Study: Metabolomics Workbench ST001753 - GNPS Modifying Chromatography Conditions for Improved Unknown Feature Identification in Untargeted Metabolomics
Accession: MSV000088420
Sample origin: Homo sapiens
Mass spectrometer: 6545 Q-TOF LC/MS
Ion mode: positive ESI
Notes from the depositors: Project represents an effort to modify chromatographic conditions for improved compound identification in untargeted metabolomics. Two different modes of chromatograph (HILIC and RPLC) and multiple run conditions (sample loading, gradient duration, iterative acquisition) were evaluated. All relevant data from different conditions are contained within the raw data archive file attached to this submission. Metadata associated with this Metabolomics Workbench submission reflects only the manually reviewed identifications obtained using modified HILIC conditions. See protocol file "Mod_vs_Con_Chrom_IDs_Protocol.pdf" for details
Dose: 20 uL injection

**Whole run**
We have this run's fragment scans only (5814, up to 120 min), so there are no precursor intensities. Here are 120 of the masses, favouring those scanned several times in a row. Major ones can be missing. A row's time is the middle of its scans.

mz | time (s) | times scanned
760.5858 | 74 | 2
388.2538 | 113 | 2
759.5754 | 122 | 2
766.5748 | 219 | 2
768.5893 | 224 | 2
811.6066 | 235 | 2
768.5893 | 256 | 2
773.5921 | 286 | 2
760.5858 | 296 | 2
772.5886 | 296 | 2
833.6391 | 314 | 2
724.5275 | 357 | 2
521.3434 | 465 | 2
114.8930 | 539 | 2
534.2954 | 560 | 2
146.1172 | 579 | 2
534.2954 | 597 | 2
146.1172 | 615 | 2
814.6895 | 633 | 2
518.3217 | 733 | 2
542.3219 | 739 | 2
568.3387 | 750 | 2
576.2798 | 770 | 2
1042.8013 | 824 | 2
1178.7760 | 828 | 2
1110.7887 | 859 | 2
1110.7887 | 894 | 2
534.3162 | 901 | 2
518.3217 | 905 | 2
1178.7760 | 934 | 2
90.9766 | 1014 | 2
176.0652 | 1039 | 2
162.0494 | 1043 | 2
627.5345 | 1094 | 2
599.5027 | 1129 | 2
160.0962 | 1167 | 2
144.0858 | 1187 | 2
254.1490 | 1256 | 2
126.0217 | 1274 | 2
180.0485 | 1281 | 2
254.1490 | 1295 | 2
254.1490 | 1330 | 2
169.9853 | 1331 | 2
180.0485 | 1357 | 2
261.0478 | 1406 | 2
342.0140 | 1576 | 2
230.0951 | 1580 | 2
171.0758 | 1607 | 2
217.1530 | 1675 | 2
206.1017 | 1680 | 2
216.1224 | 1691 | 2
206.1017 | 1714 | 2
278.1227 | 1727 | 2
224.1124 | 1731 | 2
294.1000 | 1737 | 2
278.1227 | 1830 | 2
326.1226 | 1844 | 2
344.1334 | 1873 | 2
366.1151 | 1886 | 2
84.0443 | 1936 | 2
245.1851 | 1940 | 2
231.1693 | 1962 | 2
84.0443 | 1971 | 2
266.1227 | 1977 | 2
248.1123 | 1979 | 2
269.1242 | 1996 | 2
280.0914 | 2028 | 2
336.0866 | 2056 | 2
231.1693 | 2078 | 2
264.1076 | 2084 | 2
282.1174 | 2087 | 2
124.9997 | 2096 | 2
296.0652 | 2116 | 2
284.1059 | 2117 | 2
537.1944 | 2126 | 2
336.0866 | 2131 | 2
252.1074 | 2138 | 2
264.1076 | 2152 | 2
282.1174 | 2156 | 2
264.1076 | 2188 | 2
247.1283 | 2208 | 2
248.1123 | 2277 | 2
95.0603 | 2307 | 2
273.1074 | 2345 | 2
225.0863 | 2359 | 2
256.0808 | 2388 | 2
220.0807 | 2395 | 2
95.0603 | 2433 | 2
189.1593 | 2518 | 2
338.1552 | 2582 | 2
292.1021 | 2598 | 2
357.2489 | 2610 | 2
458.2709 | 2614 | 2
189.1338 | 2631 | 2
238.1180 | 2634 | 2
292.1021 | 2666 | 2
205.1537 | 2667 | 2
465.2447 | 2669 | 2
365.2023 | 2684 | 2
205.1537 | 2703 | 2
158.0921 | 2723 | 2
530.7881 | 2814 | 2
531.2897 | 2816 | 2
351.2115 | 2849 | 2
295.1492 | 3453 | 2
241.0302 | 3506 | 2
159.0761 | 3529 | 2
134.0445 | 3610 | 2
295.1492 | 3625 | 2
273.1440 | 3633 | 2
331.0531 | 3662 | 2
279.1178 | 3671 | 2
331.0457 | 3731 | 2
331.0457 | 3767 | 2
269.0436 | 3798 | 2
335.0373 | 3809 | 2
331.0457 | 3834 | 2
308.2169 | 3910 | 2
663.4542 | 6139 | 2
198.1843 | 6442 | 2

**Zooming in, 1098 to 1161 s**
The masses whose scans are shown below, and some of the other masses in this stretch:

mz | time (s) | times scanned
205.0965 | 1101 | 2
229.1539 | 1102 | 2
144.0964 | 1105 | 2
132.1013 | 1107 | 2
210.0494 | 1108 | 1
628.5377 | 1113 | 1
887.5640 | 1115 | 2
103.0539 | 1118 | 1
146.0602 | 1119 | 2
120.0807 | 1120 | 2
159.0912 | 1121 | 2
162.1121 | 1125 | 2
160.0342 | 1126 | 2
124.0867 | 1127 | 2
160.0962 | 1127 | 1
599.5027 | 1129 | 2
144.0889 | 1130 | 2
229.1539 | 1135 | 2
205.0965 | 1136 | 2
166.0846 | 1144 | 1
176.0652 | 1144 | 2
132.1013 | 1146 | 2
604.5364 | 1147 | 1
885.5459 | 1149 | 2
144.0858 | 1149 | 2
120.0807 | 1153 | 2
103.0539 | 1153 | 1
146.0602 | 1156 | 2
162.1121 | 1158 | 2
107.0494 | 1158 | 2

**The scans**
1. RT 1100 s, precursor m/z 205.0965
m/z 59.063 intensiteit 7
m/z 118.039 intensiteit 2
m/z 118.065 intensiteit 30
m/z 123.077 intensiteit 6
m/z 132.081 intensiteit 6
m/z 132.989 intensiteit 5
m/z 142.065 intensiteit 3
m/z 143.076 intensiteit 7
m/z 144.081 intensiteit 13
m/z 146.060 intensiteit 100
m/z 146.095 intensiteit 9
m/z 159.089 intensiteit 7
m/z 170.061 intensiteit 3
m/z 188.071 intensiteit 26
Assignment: [M+H]+, C11H12N2O2, c1[nH]c2ccccc2c1CC(N)C(=O)O, Tryptophan [level 2].
Assigned peaks:
m/z 188.071 C11H10NO2+ (NH3 lost)
m/z 170.061 C11H8NO+ (H2O + NH3 lost)
m/z 146.060 C9H8NO+ (C2H5NO lost)
m/z 144.081 C10H10N+ (CH3NO2 lost)
m/z 142.065 C10H8N+ (CH5NO2 lost)
m/z 132.081 C9H10N+ (*Cc1c[nH]c2ccccc12)
m/z 118.065 C8H8N+ (*c1c[nH]c2ccccc12)

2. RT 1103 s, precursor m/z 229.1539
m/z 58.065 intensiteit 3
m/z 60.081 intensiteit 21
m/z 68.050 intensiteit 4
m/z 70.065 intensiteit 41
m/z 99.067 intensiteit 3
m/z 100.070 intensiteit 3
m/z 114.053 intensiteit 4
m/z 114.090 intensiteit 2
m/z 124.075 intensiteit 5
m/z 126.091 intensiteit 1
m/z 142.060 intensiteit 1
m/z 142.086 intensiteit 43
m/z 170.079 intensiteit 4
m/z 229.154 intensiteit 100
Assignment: Tentatively Tmap, CC(C(=O)N1CCCC1C(=O)[O-])[N+](C)(C)C (C11H21N2O3, [M]+). Estimated probability 0.70. Class: Carboxylic acids and derivatives.
Assigned peaks:
m/z 229.154 precursor
m/z 142.086 C7H12NO2+ (C4H9NO lost)
m/z 124.075 C7H10NO+ (C4H11NO2 lost)
m/z 70.065 C4H8N+ (C7H13NO3 lost)
m/z 68.050 C4H6N+ (C7H15NO3 lost)
m/z 60.081 C3H10N+ (C8H11NO3 lost)
m/z 58.065 C3H8N+ (C8H13NO3 lost)
Candidates for C11H20N2O3 [M]+, with the chance of each:
Tmap, CC(C(=O)N1CCCC1C(=O)[O-])[N+](C)(C)C, p=70%
other, p=30%

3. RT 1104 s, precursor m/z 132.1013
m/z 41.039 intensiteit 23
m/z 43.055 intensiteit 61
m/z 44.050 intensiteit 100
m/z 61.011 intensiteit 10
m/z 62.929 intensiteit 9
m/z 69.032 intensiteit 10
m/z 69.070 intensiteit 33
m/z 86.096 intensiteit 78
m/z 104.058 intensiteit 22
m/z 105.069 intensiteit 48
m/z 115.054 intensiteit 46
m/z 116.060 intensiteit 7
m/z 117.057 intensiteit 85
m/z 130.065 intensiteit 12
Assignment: [M+H]+ of C6H13NO2; probably Leucine, CC(C)CC(N)C(=O)O or a near isomer. Estimated probability 0.77. Class: Carboxylic acids and derivatives.
Assigned peaks:
m/z 86.096 C5H12N+ (CH2O2 lost)
m/z 69.070 C5H9+ (CH5NO2 lost)
m/z 69.032 C4H5O+
m/z 44.050 C2H6N+ (C4H8O2 lost)
m/z 43.055 C3H7+ (C3H7NO2 lost)
m/z 41.039 C3H5+ (C3H9NO2 lost)

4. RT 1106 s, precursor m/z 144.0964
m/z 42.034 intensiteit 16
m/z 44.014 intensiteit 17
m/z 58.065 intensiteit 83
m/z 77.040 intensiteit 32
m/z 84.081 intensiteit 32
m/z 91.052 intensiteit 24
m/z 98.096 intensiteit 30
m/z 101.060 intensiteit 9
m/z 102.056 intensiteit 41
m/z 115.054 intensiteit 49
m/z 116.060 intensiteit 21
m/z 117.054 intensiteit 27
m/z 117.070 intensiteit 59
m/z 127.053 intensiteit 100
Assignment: No confident match or formula.

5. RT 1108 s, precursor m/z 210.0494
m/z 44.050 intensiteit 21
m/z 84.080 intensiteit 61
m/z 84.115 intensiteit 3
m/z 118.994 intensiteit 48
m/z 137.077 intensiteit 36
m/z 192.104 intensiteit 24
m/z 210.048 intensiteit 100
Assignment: Formula C8H10ClF2NO ([M+H]+), rings plus double bonds: 3. No structure assigned.
Assigned peaks:
m/z 210.048 precursor
m/z 137.077 C6H11F2O+ (C2ClN lost)
m/z 84.080 C5H10N+ (C3HClF2O lost)
m/z 44.050 C2H6N+ (C6H5ClF2O lost)

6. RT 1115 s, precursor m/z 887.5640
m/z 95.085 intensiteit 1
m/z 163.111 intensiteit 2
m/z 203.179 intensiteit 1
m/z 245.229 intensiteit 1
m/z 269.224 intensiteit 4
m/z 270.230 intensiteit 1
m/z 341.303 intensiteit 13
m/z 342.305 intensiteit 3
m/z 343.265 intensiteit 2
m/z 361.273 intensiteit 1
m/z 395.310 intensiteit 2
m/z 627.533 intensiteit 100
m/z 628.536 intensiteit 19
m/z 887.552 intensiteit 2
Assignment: C47H84O13P+; most likely C47H83O13P as [M+H]+. No structure assigned. Estimated probability 0.98.
Assigned peaks:
m/z 627.533 C41H71O4+
m/z 341.303 C21H41O3+
m/z 269.224 C20H29+

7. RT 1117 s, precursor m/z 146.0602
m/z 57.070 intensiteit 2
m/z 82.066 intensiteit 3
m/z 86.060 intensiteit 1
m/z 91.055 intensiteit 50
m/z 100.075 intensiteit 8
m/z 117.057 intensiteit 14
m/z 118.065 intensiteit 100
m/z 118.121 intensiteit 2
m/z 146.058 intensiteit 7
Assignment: The ion is C9H8NO+. Estimated probability 1.00.
Assigned peaks:
m/z 118.065 C8H8N+ (CO lost)
m/z 117.057 C8H7N+•
m/z 91.055 C7H7+ (C2HNO lost)

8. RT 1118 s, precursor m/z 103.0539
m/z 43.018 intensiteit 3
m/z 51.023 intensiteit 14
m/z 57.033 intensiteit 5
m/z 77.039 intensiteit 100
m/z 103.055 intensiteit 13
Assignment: The ion is C8H7+. Estimated probability 0.91.
Assigned peaks:
m/z 103.055 precursor
m/z 77.039 C6H5+ (C2H2 lost)
m/z 51.023 C4H3+ (C4H4 lost)

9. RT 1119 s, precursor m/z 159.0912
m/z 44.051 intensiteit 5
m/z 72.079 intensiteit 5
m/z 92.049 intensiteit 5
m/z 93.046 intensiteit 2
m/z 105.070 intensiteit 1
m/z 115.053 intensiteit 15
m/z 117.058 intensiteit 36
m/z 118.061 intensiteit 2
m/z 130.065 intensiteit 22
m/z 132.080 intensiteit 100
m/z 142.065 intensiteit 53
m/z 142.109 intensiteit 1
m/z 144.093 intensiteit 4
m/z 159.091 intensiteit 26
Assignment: C10H11N2+; most likely C10H10N2 as [M+H]+. No structure assigned. Estimated probability 0.80.
Assigned peaks:
m/z 159.091 precursor
m/z 142.065 C10H8N+ (NH3 lost)
m/z 132.080 C9H10N+ (HCN lost)
m/z 130.065 C9H8N+ (CH3N lost)
m/z 117.058 C8H7N+•
m/z 92.049 C6H6N+ (C4H5N lost)
Candidates for C10H10N2 [M+H]+, with the chance of each:
1,2,3,4-tetrahydropyrrolo[2,3-b]indole, c1ccc2c3c([nH]c2c1)NCC3, p=15%
other, p=85%

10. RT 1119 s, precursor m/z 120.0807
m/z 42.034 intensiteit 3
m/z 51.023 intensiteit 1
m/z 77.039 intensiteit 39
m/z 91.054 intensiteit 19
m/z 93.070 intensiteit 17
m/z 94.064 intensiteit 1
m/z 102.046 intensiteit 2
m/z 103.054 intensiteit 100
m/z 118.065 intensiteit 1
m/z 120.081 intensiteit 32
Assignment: The ion is C8H10N+. Estimated probability 1.00.
Assigned peaks:
m/z 120.081 precursor
m/z 103.054 C8H7+ (NH3 lost)
m/z 93.070 C7H9+ (HCN lost)
m/z 91.054 C7H7+ (CH3N lost)
m/z 77.039 C6H5+ (C2H5N lost)

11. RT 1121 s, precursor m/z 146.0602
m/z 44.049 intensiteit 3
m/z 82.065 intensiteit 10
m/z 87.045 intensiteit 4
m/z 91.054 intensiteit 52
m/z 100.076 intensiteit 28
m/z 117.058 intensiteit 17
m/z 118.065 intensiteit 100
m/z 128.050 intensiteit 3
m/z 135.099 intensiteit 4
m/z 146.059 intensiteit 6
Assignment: The ion is C9H8NO+. Estimated probability 1.00.
Assigned peaks:
m/z 146.059 precursor
m/z 118.065 C8H8N+ (CO lost)
m/z 117.058 C8H7N+•
m/z 91.054 C7H7+ (C2HNO lost)

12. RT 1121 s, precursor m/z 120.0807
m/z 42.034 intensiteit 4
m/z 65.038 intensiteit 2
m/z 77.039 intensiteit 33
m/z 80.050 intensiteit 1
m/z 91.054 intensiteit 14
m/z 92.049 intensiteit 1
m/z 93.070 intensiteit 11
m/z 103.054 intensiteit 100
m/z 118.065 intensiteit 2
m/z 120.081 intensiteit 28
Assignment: The ion is C8H10N+. Estimated probability 1.00.
Assigned peaks:
m/z 120.081 precursor
m/z 103.054 C8H7+ (NH3 lost)
m/z 93.070 C7H9+ (HCN lost)
m/z 91.054 C7H7+ (CH3N lost)
m/z 77.039 C6H5+ (C2H5N lost)

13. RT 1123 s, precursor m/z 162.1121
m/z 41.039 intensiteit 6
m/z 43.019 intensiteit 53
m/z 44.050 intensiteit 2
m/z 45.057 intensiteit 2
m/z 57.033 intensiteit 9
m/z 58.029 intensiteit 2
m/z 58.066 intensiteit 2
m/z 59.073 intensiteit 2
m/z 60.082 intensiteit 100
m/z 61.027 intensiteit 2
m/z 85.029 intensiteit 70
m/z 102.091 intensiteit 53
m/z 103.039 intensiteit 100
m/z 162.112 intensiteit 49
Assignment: The ion is C7H16NO3+. Estimated probability 1.00.
Assigned peaks:
m/z 162.112 precursor
m/z 103.039 C4H7O3+ (C3H9N lost)
m/z 102.091 C5H12NO+ (C2H4O2 lost)
m/z 85.029 C4H5O2+
m/z 60.082 C3H10N+ (C4H6O3 lost)
m/z 57.033 C3H5O+ (C4H11NO2 lost)
m/z 43.019 C2H3O+ (C5H13NO2 lost)
m/z 41.039 C3H5+ (C4H11NO3 lost)

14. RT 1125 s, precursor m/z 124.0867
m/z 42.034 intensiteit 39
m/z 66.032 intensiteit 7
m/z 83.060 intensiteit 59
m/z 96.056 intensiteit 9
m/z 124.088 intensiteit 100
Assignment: The ion is C6H10N3+. Estimated probability 1.00. Class: Organonitrogen compounds.
Assigned peaks:
m/z 124.088 precursor
m/z 96.056 C4H6N3+ (C2H4 lost)
m/z 83.060 C4H7N2+ (C2H3N lost)
m/z 42.034 C2H4N+ (C4H6N2 lost)

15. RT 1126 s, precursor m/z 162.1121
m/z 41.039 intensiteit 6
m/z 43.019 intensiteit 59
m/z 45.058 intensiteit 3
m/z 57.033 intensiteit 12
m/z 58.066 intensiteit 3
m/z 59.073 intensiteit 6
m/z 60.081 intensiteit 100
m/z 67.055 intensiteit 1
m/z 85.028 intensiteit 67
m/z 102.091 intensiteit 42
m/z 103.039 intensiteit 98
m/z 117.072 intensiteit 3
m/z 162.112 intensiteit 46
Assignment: The ion is C7H16NO3+. Estimated probability 1.00.
Assigned peaks:
m/z 162.112 precursor
m/z 103.039 C4H7O3+ (C3H9N lost)
m/z 102.091 C5H12NO+ (C2H4O2 lost)
m/z 85.028 C4H5O2+
m/z 60.081 C3H10N+ (C4H6O3 lost)
m/z 57.033 C3H5O+ (C4H11NO2 lost)
m/z 43.019 C2H3O+ (C5H13NO2 lost)
m/z 41.039 C3H5+ (C4H11NO3 lost)

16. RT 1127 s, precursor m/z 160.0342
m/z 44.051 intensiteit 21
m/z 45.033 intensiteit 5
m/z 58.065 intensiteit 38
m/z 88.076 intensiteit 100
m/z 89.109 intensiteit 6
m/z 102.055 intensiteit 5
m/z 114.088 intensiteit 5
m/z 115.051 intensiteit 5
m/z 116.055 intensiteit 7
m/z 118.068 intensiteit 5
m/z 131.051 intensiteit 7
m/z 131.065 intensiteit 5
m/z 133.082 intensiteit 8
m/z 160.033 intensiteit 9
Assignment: No confident match or formula.

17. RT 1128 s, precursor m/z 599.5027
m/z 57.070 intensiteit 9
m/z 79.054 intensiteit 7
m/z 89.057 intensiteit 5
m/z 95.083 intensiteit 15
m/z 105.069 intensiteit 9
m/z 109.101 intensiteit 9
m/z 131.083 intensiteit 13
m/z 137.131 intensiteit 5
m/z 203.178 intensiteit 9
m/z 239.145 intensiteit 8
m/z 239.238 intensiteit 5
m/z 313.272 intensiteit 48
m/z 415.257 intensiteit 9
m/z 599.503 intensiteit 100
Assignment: The ion is C39H67O4+. Estimated probability 0.94.
Assigned peaks:
m/z 599.503 precursor
m/z 313.272 C19H37O3+
m/z 203.178 C15H23+
m/z 109.101 C8H13+
m/z 105.069 C8H9+
m/z 79.054 C6H7+
m/z 57.070 C4H9+

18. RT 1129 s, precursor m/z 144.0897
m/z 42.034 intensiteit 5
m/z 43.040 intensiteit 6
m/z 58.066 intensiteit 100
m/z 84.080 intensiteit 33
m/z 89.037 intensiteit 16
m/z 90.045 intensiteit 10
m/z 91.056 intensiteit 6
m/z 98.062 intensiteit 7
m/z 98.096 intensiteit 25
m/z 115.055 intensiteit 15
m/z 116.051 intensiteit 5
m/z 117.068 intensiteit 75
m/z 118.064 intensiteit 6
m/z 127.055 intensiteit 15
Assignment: Low-mass fragments fit 98.096 C6H12N+, 84.080 C5H10N+. Possible markers: 84.080 (lysine or pipecolate immonium).

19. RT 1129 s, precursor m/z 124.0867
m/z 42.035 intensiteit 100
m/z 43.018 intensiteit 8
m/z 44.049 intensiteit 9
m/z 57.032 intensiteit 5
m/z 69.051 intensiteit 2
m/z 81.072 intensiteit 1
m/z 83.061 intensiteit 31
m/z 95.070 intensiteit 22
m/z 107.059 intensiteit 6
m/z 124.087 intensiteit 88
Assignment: The ion is C6H10N3+. A better scan would help confirm this. Estimated probability 0.96.
Assigned peaks:
m/z 124.087 precursor
m/z 44.049 C2H6N+ (C4H4N2 lost)
m/z 42.035 C2H4N+ (C4H6N2 lost)

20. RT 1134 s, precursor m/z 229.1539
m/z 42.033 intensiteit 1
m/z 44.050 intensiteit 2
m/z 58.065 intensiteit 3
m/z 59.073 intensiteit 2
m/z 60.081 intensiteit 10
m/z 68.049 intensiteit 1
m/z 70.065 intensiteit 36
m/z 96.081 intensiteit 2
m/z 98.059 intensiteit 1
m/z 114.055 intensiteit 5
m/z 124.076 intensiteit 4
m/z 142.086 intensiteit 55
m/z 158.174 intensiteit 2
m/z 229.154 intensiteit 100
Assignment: Tentatively Tmap, CC(C(=O)N1CCCC1C(=O)[O-])[N+](C)(C)C (C11H21N2O3, [M]+). Estimated probability 0.70. Class: Carboxylic acids and derivatives.
Assigned peaks:
m/z 229.154 precursor
m/z 142.086 C7H12NO2+ (C4H9NO lost)
m/z 124.076 C7H10NO+ (C4H11NO2 lost)
m/z 114.055 C5H8NO2+ (C6H13NO lost)
m/z 70.065 C4H8N+ (C7H13NO3 lost)
m/z 60.081 C3H10N+ (C8H11NO3 lost)
m/z 58.065 C3H8N+ (C8H13NO3 lost)
Candidates for C11H20N2O3 [M]+, with the chance of each:
Tmap, CC(C(=O)N1CCCC1C(=O)[O-])[N+](C)(C)C, p=70%
other, p=30%

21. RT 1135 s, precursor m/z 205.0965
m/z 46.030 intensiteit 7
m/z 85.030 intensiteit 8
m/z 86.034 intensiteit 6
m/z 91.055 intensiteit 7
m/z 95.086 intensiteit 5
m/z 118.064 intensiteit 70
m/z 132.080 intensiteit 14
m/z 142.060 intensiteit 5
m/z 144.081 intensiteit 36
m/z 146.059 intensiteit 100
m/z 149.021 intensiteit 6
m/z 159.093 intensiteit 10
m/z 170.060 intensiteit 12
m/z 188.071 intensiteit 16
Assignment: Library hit: Tryptophan; C11H12N2O2; [M+H]+; NC(Cc1c[nH]c2ccccc12)C(=O)O.
Assigned peaks:
m/z 188.071 C11H10NO2+ (NH3 lost)
m/z 170.060 C11H8NO+ (H2O + NH3 lost)
m/z 146.059 C9H8NO+ (C2H5NO lost)
m/z 144.081 C10H10N+ (CH3NO2 lost)
m/z 132.080 C9H10N+ (*Cc1c[nH]c2ccccc12)
m/z 118.064 C8H8N+ (*c1c[nH]c2ccccc12)

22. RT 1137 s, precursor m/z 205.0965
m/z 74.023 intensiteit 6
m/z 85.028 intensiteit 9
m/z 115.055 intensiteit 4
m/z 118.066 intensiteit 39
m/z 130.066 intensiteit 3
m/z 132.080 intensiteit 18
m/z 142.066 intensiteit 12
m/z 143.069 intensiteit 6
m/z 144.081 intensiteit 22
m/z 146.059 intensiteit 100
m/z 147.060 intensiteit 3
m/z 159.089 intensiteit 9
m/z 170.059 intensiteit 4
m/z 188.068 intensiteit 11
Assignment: Neutral formula C11H12N2O2 ([M+H]+); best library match Tryptophan, SMILES c1[nH]c2ccccc2c1CC(N)C(=O)O.
Assigned peaks:
m/z 146.059 C9H8NO+ (C2H5NO lost)
m/z 144.081 C10H10N+ (CH3NO2 lost)
m/z 142.066 C10H8N+ (CH5NO2 lost)
m/z 132.080 C9H10N+ (*Cc1c[nH]c2ccccc12)
m/z 130.066 C9H8N+ indolylmethyl (quinolinium)
m/z 118.066 C8H8N+ (*c1c[nH]c2ccccc12)
m/z 115.055 C9H7+ (C2H6N2O2 lost)
m/z 74.023 C2H4NO2+ (C9H9N lost)

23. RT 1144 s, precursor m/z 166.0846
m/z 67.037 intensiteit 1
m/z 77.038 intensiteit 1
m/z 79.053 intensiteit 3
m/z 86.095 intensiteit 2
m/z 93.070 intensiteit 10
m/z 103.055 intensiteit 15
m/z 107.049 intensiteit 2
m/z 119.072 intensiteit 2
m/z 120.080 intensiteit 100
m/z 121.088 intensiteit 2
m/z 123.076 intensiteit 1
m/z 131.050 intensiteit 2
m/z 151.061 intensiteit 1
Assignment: [M+H]+ of C9H11NO2: Phenylalanine, NC(Cc1ccccc1)C(=O)O. Estimated probability 0.94. Class: Carboxylic acids and derivatives.
Assigned peaks:
m/z 120.080 C8H10N+ phenylalanine immonium
m/z 103.055 C8H7+ (CH5NO2 lost)
m/z 93.070 C7H9+ (*Cc1ccccc1)
Candidates for C9H11NO2 [M+H]+, with the chance of each:
Phenylalanine, NC(Cc1ccccc1)C(=O)O, p=94%
other, p=6%

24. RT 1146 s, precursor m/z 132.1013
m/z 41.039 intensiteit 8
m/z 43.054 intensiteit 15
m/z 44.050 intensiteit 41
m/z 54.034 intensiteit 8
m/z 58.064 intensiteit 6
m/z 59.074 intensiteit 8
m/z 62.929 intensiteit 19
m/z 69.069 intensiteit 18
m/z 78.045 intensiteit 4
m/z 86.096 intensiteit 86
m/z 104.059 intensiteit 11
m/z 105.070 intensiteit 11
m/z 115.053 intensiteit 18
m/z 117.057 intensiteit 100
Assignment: [M+H]+ of C6H13NO2; probably Leucine, CC(C)CC(N)C(=O)O or a near isomer. Estimated probability 0.78.
Assigned peaks:
m/z 86.096 C5H12N+ (CH2O2 lost)
m/z 69.069 C5H9+ (CH5NO2 lost)
m/z 54.034 C3H4N+
m/z 44.050 C2H6N+ (C4H8O2 lost)
m/z 43.054 C3H7+ (C3H7NO2 lost)
m/z 41.039 C3H5+ (C3H9NO2 lost)

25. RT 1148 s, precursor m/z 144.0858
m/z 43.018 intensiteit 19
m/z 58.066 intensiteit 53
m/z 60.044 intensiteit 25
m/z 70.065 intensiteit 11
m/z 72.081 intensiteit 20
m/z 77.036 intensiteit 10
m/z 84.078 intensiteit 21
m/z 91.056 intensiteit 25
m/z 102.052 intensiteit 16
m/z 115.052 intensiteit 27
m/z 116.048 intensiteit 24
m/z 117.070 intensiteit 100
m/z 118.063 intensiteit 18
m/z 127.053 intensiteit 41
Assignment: Low-mass fragments fit 72.081 C4H10N+, 70.065 C4H8N+, 58.066 C3H8N+.

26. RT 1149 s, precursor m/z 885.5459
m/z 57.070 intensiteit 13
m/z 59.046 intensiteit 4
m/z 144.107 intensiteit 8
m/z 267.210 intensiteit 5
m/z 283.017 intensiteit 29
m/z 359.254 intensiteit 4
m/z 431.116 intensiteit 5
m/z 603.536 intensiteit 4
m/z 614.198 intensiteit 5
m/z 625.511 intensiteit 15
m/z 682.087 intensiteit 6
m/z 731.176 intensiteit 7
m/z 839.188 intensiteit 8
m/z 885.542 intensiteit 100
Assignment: C45H83NaO13P+; most likely C45H83O13P as [M+Na]+. No structure assigned. Estimated probability 0.75. Class: Glycerophospholipids.
Assigned peaks:
m/z 885.542 precursor
m/z 603.536 C39H71O4+
m/z 359.254 C21H36NaO3+
m/z 57.070 C4H9+

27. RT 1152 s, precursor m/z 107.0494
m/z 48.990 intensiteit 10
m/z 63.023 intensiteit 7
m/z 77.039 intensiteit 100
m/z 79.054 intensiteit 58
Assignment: Ion formula probably C7H7O+. Estimated probability 0.80.
Assigned peaks:
m/z 79.054 C6H7+ (CO lost)
m/z 77.039 C6H5+ (CH2O lost)
m/z 63.023 C5H3+ (C2H4O lost)

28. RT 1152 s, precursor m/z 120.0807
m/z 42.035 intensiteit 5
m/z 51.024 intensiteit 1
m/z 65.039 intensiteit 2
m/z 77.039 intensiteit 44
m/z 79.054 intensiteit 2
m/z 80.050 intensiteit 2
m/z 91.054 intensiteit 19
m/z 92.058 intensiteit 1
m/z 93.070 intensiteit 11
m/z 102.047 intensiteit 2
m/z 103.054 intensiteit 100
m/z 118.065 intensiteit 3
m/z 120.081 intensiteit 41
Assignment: The ion is C8H10N+. Estimated probability 1.00.
Assigned peaks:
m/z 120.081 precursor
m/z 103.054 C8H7+ (NH3 lost)
m/z 93.070 C7H9+ (HCN lost)
m/z 91.054 C7H7+ (CH3N lost)
m/z 77.039 C6H5+ (C2H5N lost)
m/z 42.035 C2H4N+ (C6H6 lost)

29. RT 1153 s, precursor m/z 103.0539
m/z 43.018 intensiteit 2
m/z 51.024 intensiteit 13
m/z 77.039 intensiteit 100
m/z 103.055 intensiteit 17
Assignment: The ion is C8H7+. Estimated probability 0.91.
Assigned peaks:
m/z 103.055 precursor
m/z 77.039 C6H5+ (C2H2 lost)
m/z 51.024 C4H3+ (C4H4 lost)

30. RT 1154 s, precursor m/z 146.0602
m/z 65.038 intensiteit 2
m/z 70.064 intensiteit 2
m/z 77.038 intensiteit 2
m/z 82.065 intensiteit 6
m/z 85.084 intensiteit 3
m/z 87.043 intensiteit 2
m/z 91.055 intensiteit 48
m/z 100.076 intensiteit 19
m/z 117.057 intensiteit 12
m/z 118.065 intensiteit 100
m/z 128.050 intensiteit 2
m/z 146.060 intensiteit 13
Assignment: The ion is C9H8NO+. Estimated probability 1.00.
Assigned peaks:
m/z 146.060 precursor
m/z 118.065 C8H8N+ (CO lost)
m/z 117.057 C8H7N+•
m/z 91.055 C7H7+ (C2HNO lost)

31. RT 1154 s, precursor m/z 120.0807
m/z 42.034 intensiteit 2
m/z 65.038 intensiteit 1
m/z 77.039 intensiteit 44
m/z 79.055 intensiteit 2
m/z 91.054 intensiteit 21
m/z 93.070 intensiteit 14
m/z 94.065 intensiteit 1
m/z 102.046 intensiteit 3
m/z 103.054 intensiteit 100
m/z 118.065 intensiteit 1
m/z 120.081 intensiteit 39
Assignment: The ion is C8H10N+. Estimated probability 1.00.
Assigned peaks:
m/z 120.081 precursor
m/z 103.054 C8H7+ (NH3 lost)
m/z 93.070 C7H9+ (HCN lost)
m/z 91.054 C7H7+ (CH3N lost)
m/z 77.039 C6H5+ (C2H5N lost)

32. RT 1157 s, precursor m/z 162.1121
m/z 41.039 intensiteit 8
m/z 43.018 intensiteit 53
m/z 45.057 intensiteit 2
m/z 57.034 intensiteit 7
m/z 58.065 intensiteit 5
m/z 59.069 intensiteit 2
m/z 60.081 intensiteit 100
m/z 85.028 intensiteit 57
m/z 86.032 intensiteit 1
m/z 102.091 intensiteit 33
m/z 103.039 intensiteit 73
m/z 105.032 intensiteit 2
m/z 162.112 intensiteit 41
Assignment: The ion is C7H16NO3+. Estimated probability 1.00.
Assigned peaks:
m/z 162.112 precursor
m/z 103.039 C4H7O3+ (C3H9N lost)
m/z 102.091 C5H12NO+ (C2H4O2 lost)
m/z 85.028 C4H5O2+
m/z 60.081 C3H10N+ (C4H6O3 lost)
m/z 58.065 C3H8N+ (C4H8O3 lost)
m/z 57.034 C3H5O+ (C4H11NO2 lost)
m/z 43.018 C2H3O+ (C5H13NO2 lost)
m/z 41.039 C3H5+ (C4H11NO3 lost)

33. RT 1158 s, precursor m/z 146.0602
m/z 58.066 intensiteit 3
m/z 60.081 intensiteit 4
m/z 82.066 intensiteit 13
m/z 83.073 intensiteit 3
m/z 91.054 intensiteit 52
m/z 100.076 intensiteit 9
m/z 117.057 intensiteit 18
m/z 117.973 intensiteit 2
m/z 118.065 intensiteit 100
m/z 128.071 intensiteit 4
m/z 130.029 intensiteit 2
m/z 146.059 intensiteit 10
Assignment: The ion is C9H8NO+. Estimated probability 1.00.
Assigned peaks:
m/z 146.059 precursor
m/z 118.065 C8H8N+ (CO lost)
m/z 117.057 C8H7N+•
m/z 91.054 C7H7+ (C2HNO lost)

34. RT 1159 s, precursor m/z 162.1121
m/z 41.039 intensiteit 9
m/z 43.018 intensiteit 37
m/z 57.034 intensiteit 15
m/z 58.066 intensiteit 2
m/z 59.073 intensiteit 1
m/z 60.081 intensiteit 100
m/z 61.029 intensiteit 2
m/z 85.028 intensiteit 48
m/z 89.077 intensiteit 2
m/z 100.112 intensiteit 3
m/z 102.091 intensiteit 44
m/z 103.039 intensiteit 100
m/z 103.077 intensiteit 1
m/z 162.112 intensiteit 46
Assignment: The ion is C7H16NO3+. Estimated probability 1.00.
Assigned peaks:
m/z 162.112 precursor
m/z 103.039 C4H7O3+ (C3H9N lost)
m/z 102.091 C5H12NO+ (C2H4O2 lost)
m/z 85.028 C4H5O2+
m/z 60.081 C3H10N+ (C4H6O3 lost)
m/z 57.034 C3H5O+ (C4H11NO2 lost)
m/z 43.018 C2H3O+ (C5H13NO2 lost)
m/z 41.039 C3H5+ (C4H11NO3 lost)

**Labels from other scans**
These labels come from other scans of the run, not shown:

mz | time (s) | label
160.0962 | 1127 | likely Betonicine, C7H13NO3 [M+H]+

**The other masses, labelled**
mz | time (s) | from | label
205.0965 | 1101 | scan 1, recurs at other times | putatively Tryptophan, C11H12N2O2 [M+H]+ (perhaps background, or a peak's tail)
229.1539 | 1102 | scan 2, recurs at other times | tentatively Tmap, C11H21N2O3 [M]+ (perhaps background, or a peak's tail)
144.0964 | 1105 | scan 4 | not assigned
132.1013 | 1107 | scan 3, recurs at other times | likely Leucine or an isomer, C6H13NO2 [M+H]+ (perhaps background, or a peak's tail)
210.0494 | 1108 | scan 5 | probably C8H10ClF2NO [M+H]+
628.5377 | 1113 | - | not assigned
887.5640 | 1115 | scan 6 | probably C47H83O13P [M+H]+
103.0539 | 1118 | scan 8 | C8H7+
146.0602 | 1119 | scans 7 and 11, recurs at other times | C9H8NO+ (perhaps background, or a peak's tail)
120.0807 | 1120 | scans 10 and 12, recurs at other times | C8H10N+ (perhaps background, or a peak's tail)
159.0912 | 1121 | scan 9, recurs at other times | probably C10H10N2 [M+H]+ (perhaps background, or a peak's tail)
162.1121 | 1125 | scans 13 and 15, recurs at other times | C7H16NO3+ (perhaps background, or a peak's tail)
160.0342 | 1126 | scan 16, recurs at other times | not assigned (perhaps background, or a peak's tail)
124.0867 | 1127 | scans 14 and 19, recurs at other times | C6H10N3+ (perhaps background, or a peak's tail)
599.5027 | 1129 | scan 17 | C39H67O4+
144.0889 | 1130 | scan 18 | not assigned
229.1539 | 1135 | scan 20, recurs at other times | tentatively Tmap, C11H21N2O3 [M]+ (perhaps background, or a peak's tail)
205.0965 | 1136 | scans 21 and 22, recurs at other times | putatively Tryptophan, C11H12N2O2 [M+H]+ (perhaps background, or a peak's tail)
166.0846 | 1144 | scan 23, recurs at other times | Phenylalanine, C9H11NO2 [M+H]+ (perhaps background, or a peak's tail)
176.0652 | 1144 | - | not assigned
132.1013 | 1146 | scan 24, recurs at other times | likely Leucine or an isomer, C6H13NO2 [M+H]+ (perhaps background, or a peak's tail)
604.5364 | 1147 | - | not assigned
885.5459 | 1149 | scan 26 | probably C45H83O13P [M+Na]+
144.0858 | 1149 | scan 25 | not assigned
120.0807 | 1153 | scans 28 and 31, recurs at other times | C8H10N+ (perhaps background, or a peak's tail)
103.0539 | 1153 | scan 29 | C8H7+
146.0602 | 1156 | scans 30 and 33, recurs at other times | C9H8NO+ (perhaps background, or a peak's tail)
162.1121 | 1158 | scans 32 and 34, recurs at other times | C7H16NO3+ (perhaps background, or a peak's tail)
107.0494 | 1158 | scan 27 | tentatively C7H7O+